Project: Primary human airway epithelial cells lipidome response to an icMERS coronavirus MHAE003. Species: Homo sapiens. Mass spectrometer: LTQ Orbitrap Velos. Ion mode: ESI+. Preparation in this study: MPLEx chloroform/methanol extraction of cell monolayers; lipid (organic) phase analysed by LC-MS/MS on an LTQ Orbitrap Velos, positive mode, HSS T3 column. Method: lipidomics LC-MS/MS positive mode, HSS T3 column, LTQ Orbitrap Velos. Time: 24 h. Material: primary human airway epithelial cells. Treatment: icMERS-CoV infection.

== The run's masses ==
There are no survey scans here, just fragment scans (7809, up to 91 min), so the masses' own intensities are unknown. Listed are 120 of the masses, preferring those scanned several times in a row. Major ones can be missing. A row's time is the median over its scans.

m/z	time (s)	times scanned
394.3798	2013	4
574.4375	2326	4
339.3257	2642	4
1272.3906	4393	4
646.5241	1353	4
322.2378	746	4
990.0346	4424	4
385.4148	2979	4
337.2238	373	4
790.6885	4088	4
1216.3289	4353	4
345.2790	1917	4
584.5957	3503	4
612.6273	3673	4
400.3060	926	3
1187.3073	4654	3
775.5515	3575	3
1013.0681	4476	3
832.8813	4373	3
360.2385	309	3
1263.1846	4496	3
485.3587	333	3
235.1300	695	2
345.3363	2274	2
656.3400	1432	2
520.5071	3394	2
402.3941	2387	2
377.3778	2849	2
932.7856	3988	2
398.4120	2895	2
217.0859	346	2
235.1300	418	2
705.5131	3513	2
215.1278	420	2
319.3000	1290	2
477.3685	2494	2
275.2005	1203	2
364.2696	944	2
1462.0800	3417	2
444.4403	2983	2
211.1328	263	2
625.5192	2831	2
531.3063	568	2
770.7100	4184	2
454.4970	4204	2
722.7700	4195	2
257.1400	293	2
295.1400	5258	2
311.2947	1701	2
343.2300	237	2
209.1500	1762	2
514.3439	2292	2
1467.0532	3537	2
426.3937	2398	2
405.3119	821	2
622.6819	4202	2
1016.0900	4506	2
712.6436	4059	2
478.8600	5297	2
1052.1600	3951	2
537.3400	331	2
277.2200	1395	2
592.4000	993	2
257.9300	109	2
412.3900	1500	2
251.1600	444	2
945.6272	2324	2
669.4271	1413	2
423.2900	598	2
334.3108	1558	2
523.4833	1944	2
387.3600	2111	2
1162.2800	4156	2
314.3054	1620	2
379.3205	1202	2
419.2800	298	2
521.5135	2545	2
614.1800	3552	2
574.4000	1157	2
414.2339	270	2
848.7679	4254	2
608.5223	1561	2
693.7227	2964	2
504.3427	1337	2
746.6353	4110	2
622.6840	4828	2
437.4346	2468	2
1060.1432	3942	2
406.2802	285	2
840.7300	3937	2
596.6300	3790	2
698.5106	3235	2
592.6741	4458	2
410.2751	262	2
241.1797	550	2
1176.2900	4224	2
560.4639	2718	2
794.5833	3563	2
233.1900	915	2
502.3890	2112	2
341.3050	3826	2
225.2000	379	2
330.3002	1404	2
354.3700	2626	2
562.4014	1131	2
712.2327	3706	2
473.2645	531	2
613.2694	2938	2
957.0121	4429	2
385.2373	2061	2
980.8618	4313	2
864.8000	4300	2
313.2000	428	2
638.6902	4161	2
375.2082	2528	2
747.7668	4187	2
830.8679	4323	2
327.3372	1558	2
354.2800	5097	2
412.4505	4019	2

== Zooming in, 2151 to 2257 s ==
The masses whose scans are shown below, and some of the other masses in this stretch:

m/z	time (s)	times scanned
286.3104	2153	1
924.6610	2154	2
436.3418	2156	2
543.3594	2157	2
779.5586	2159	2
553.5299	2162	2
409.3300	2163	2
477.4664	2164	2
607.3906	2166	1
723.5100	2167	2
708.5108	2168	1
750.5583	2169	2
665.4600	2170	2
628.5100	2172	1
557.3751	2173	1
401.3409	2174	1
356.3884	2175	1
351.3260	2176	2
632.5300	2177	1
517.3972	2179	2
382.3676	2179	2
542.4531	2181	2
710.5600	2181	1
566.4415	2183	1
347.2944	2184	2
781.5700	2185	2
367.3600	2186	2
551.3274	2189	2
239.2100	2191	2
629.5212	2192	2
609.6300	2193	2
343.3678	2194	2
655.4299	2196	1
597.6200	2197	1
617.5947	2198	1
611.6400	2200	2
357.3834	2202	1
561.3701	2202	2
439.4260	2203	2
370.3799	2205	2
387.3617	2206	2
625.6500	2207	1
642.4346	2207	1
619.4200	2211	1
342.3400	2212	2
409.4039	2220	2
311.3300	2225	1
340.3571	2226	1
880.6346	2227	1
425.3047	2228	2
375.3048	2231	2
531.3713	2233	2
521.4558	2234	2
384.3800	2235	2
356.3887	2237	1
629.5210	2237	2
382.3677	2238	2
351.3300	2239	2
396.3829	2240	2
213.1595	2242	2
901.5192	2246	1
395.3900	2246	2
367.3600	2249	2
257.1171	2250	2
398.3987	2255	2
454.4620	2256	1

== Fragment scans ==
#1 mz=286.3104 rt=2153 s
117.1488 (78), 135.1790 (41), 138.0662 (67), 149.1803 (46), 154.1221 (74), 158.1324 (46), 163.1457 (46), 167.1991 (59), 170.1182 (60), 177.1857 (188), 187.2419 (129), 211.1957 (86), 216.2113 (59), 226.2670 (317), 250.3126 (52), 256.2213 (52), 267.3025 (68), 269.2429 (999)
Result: Best ion formula, uncertain: C18H40NO+. A better scan would help confirm this. Some main peaks are unassigned, so the spectrum may be mixed.

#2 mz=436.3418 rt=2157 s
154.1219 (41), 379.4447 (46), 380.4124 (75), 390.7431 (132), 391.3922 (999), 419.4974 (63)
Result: Best ion formula, uncertain: C26H46NO4+. A better scan would help confirm this.

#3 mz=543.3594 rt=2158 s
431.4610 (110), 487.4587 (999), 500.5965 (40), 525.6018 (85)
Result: Best ion formula, uncertain: C33H52O4P+. A better scan would help confirm this. Some main peaks are unassigned, so the spectrum may be mixed.

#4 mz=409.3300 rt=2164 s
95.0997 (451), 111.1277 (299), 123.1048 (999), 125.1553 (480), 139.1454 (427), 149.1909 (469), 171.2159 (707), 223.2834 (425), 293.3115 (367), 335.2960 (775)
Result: Best ion formula, uncertain: C25H45O4+. A better scan would help confirm this. Some main peaks are unassigned, so the spectrum may be mixed.

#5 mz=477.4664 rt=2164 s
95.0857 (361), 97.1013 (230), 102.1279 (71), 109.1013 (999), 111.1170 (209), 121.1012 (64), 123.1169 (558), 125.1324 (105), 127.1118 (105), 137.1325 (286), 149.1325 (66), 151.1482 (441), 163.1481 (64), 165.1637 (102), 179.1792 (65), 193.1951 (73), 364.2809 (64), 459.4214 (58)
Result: Best ion formula, uncertain: C32H61O2+.
Assigned peaks:
95.0857 = C7H11+
97.1013 = C7H13+
109.1013 = C8H13+
111.1170 = C8H15+
121.1012 = C9H13+
123.1169 = C9H15+
125.1324 = C9H17+
127.1118 = C8H15O+
137.1325 = C10H17+
149.1325 = C11H17+
151.1482 = C11H19+
163.1481 = C12H19+
165.1637 = C12H21+
179.1792 = C13H23+
193.1951 = C14H25+

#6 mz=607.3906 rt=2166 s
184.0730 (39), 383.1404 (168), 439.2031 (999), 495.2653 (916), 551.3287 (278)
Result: Likely formula C38H55O4P ([M+H]+, ion C38H56O4P+).
Chance of each structure for C38H55O4P [M+H]+:
CC(C)(C)c1ccc(OP(=O)(Oc2ccc(C(C)(C)C)cc2C(C)(C)C)Oc2ccc(C(C)(C)C)cc2C(C)(C)C)cc1 (in silico) 16%
(2-tert-butylphenyl) bis(2,4-ditert-butylphenyl) phosphate, CC(C)(C)c1ccc(OP(=O)(Oc2ccccc2C(C)(C)C)Oc2ccc(C(C)(C)C)cc2C(C)(C)C)c(C(C)(C)C)c1 4%
not listed 80%
Assigned peaks:
383.1404 = C22H24O4P+
439.2031 = C26H32O4P+
495.2653 = C30H40O4P+
551.3287 = C34H48O4P+ (C4H8 lost)

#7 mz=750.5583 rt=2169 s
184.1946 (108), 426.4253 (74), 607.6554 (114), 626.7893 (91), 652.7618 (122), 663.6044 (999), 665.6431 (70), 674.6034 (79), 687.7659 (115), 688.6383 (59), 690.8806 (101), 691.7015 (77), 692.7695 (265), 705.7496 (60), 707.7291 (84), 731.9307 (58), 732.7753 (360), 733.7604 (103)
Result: Best ion formula, uncertain: C40H81NO9P+. A better scan would help confirm this.

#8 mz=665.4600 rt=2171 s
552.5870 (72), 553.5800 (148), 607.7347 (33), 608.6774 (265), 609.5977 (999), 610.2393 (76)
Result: Best ion formula, uncertain: C42H64O4P+. The selected precursor is its M+2 isotope peak.

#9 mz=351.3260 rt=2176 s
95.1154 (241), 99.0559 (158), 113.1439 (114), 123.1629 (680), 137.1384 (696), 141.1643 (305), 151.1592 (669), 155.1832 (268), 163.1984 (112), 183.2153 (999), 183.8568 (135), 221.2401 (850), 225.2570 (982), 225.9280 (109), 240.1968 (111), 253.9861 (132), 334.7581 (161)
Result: Composition C23H43O2+; not identified further. A better scan would help confirm this. Some main peaks are unassigned, so the spectrum may be mixed.

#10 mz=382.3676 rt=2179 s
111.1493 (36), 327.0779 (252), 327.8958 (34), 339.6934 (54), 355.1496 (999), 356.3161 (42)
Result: Best ion formula, uncertain: C24H48NO2+. Some main peaks are unassigned, so the spectrum may be mixed.

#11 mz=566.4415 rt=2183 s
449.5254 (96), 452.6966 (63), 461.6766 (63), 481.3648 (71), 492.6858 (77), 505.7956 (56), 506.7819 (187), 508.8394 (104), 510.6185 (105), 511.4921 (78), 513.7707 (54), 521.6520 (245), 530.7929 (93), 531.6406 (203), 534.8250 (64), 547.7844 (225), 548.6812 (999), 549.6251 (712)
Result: Best ion formula, uncertain: C33H60NO6+. A better scan would help confirm this. Some main peaks are unassigned, so the spectrum may be mixed.

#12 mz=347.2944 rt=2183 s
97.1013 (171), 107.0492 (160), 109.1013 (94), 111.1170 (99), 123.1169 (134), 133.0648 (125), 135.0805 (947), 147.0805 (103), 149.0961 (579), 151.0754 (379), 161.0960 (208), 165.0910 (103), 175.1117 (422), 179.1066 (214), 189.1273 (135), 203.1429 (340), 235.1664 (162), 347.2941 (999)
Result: Composition C23H39O2+; not identified further.
Assigned peaks:
97.1013 = C7H13+
107.0492 = C7H7O+
109.1013 = C8H13+
111.1170 = C8H15+
123.1169 = C9H15+
133.0648 = C9H9O+
135.0805 = C9H11O+
147.0805 = C10H11O+
149.0961 = C10H13O+
151.0754 = C9H11O2+
161.0960 = C11H13O+
165.0910 = C10H13O2+
175.1117 = C12H15O+
179.1066 = C11H15O2+
189.1273 = C13H17O+
203.1429 = C14H19O+
347.2941 = C23H39O2+ (precursor)

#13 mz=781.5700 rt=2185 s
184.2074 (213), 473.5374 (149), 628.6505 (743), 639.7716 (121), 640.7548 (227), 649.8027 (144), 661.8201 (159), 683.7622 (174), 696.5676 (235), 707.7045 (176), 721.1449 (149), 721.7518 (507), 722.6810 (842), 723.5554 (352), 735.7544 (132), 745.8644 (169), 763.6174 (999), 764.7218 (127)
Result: Best ion formula, uncertain: C40H82N2O10P+. Some main peaks are unassigned, so the spectrum may be mixed.

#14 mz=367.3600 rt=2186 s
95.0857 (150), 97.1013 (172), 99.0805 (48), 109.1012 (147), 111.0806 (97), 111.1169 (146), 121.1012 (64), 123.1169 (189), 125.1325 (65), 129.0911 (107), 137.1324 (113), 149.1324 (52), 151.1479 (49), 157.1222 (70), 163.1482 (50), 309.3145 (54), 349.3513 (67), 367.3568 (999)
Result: Losses from the precursor: H2O to 349.3513. By mass alone: 163.1482 C12H19+, 151.1479 C11H19+, 149.1324 C11H17+, 137.1324 C10H17+, 125.1325 C9H17+, 123.1169 C9H15+, 121.1012 C9H13+, 111.1169 C8H15+, 109.1012 C8H13+, 97.1013 C7H13+, 95.0857 C7H11+. No confident formula. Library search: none.

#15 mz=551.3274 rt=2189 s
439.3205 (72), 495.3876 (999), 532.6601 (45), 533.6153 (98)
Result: Composition C34H48O4P+; not identified further. A better scan would help confirm this.

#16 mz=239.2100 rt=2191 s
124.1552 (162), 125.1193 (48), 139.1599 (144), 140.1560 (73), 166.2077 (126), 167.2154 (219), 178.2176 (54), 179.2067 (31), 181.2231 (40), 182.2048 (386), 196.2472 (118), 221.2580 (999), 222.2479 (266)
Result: Composition C14H27N2O+; not identified further. A better scan would help confirm this. Some main peaks are unassigned, so the spectrum may be mixed.

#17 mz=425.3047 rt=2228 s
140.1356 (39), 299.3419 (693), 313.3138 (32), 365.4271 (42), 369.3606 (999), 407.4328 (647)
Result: Composition C28H41O3+; not identified further. A better scan would help confirm this. Some main peaks are unassigned, so the spectrum may be mixed.

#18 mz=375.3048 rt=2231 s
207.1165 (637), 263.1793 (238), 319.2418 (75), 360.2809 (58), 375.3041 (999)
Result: Best ion formula, uncertain: C28H39+.
Assigned peaks:
207.1165 = C16H15+
263.1793 = C20H23+
319.2418 = C24H31+ (C4H8 lost)
375.3041 = C28H39+ (precursor)

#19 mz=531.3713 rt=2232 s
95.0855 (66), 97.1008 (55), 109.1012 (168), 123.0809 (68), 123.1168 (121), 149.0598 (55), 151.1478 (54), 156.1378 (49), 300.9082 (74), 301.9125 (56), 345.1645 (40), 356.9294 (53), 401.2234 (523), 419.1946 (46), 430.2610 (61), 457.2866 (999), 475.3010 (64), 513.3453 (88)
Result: By mass alone: 151.1478 C11H19+, 123.1168 C9H15+, 123.0809 C8H11O+, 109.1012 C8H13+, 97.1008 C7H13+, 95.0855 C7H11+. No confident formula. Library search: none.

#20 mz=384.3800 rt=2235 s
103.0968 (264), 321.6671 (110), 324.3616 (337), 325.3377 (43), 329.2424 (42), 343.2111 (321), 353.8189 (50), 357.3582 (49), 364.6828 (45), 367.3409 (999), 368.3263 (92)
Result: Best ion formula, uncertain: C24H50NO2+. A better scan would help confirm this.

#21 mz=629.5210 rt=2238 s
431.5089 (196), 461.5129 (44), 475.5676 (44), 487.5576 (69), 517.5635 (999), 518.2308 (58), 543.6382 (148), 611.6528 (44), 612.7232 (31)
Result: Likely inorganic or metal-containing ion. A better scan would help confirm this.

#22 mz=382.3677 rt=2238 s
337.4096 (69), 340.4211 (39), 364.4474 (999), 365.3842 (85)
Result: Best ion formula, uncertain: C24H48NO2+. Some main peaks are unassigned, so the spectrum may be mixed.

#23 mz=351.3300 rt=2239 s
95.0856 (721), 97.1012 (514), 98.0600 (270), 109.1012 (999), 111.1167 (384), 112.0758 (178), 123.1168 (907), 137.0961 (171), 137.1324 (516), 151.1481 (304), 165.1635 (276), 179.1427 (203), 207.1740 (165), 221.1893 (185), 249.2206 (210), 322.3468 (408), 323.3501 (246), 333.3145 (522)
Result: By mass alone: 151.1481 C11H19+, 137.1324 C10H17+, 123.1168 C9H15+, 111.1167 C8H15+, 109.1012 C8H13+, 97.1012 C7H13+, 95.0856 C7H11+. No confident formula. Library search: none.

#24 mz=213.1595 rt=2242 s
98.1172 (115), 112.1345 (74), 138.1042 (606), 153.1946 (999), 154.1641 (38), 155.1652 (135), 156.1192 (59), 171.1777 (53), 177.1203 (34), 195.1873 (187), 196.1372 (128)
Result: Best ion formula, uncertain: C11H21N2O2+. Some main peaks are unassigned, so the spectrum may be mixed.

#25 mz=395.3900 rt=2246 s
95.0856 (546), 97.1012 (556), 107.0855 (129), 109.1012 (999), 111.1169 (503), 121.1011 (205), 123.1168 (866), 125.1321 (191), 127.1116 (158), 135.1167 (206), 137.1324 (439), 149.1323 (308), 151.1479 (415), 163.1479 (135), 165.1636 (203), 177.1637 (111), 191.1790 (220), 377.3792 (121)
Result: Likely formula C26H50O2 ([M+H]+, ion C26H51O2+).
Assigned peaks:
95.0856 = C7H11+
97.1012 = C7H13+
107.0855 = C8H11+
109.1012 = C8H13+
111.1169 = C8H15+
121.1011 = C9H13+
123.1168 = C9H15+
125.1321 = C9H17+
127.1116 = C8H15O+
135.1167 = C10H15+
137.1324 = C10H17+
149.1323 = C11H17+
151.1479 = C11H19+
163.1479 = C12H19+
165.1636 = C12H21+
177.1637 = C13H21+
191.1790 = C14H23+
377.3792 = C26H49O+ (H2O lost)

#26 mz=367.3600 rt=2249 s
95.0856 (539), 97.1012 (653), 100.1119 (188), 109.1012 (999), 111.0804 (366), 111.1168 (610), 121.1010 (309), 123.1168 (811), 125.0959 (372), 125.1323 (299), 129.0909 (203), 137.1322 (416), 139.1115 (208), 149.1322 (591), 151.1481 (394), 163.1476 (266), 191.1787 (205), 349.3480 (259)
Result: By mass alone: 163.1476 C12H19+, 151.1481 C11H19+, 149.1322 C11H17+, 137.1322 C10H17+, 125.1323 C9H17+, 123.1168 C9H15+, 121.1010 C9H13+, 111.1168 C8H15+, 109.1012 C8H13+, 100.1119 C6H14N+, 97.1012 C7H13+, 95.0856 C7H11+. No confident formula. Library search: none.

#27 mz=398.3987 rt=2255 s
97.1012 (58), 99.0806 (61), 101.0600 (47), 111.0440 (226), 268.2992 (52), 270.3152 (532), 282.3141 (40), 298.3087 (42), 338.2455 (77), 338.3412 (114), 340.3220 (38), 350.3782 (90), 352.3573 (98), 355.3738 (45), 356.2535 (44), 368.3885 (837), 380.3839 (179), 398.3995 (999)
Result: Likely formula C25H51NO2 ([M+H]+, ion C25H52NO2+).
Assigned peaks:
97.1012 = C7H13+
99.0806 = C6H11O+
101.0600 = C5H9O2+
268.2992 = C18H38N+
270.3152 = C18H40N+
282.3141 = C19H40N+
298.3087 = C19H40NO+
338.3412 = C22H44NO+ (C3H8O lost)
340.3220 = C21H42NO2+ (C4H10 lost)
350.3782 = C24H48N+ (CH4O2 lost)
352.3573 = C23H46NO+ (C2H6O lost)
368.3885 = C24H50NO+ (CH2O lost)
398.3995 = C25H52NO2+ (precursor)

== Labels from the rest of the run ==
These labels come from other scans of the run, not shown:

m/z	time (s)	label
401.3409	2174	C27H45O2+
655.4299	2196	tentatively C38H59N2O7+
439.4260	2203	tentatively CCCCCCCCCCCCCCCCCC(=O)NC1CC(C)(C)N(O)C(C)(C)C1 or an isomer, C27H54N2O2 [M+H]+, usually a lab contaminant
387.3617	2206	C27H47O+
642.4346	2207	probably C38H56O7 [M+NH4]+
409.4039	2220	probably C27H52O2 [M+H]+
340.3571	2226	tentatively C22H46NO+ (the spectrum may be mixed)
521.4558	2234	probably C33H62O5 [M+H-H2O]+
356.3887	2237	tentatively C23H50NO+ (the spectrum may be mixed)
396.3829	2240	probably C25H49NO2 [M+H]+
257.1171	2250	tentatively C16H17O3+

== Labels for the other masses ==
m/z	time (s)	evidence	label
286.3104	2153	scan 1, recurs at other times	tentatively C18H40NO+ (the spectrum may be mixed) (perhaps background, or a peak's tail)
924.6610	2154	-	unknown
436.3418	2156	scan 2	tentatively C26H46NO4+
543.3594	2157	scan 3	tentatively C33H52O4P+ (the spectrum may be mixed)
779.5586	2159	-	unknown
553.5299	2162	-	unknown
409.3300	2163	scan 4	tentatively C25H45O4+ (the spectrum may be mixed)
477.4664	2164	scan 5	tentatively C32H61O2+
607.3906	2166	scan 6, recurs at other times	probably C38H55O4P [M+H]+ (perhaps background, or a peak's tail)
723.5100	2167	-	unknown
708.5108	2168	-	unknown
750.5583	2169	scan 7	tentatively C40H81NO9P+
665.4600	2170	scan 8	perhaps an isotope peak of C42H64O4P+
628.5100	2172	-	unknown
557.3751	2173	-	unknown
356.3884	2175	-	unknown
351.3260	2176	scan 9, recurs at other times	probably C23H43O2+ (the spectrum may be mixed) (perhaps background, or a peak's tail)
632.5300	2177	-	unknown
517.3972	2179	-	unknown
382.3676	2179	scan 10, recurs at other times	tentatively C24H48NO2+ (the spectrum may be mixed) (perhaps background, or a peak's tail)
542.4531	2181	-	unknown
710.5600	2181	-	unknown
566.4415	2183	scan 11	tentatively C33H60NO6+ (the spectrum may be mixed)
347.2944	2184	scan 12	C23H39O2+
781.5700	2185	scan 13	tentatively C40H82N2O10P+ (the spectrum may be mixed)
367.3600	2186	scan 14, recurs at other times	unknown (perhaps background, or a peak's tail)
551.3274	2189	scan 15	probably C34H48O4P+
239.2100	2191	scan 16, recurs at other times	probably C14H27N2O+ (the spectrum may be mixed) (perhaps background, or a peak's tail)
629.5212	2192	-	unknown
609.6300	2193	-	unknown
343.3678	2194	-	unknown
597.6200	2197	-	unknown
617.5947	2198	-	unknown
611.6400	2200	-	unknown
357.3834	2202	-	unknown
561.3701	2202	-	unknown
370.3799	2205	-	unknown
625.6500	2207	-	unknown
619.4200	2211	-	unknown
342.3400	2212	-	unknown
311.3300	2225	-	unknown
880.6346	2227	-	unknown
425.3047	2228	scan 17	probably C28H41O3+ (the spectrum may be mixed)
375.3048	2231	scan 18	tentatively C28H39+
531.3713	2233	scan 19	unknown
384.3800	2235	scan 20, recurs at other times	tentatively C24H50NO2+ (perhaps background, or a peak's tail)
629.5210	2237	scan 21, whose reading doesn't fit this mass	unknown
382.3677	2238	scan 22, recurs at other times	tentatively C24H48NO2+ (the spectrum may be mixed) (perhaps background, or a peak's tail)
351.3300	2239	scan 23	unknown
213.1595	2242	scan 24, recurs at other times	tentatively C11H21N2O2+ (the spectrum may be mixed) (perhaps background, or a peak's tail)
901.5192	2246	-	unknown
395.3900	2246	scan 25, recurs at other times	probably C26H50O2 [M+H]+ (perhaps background, or a peak's tail)
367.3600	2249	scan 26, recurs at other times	unknown (perhaps background, or a peak's tail)
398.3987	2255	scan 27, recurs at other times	probably C25H51NO2 [M+H]+ (perhaps background, or a peak's tail)
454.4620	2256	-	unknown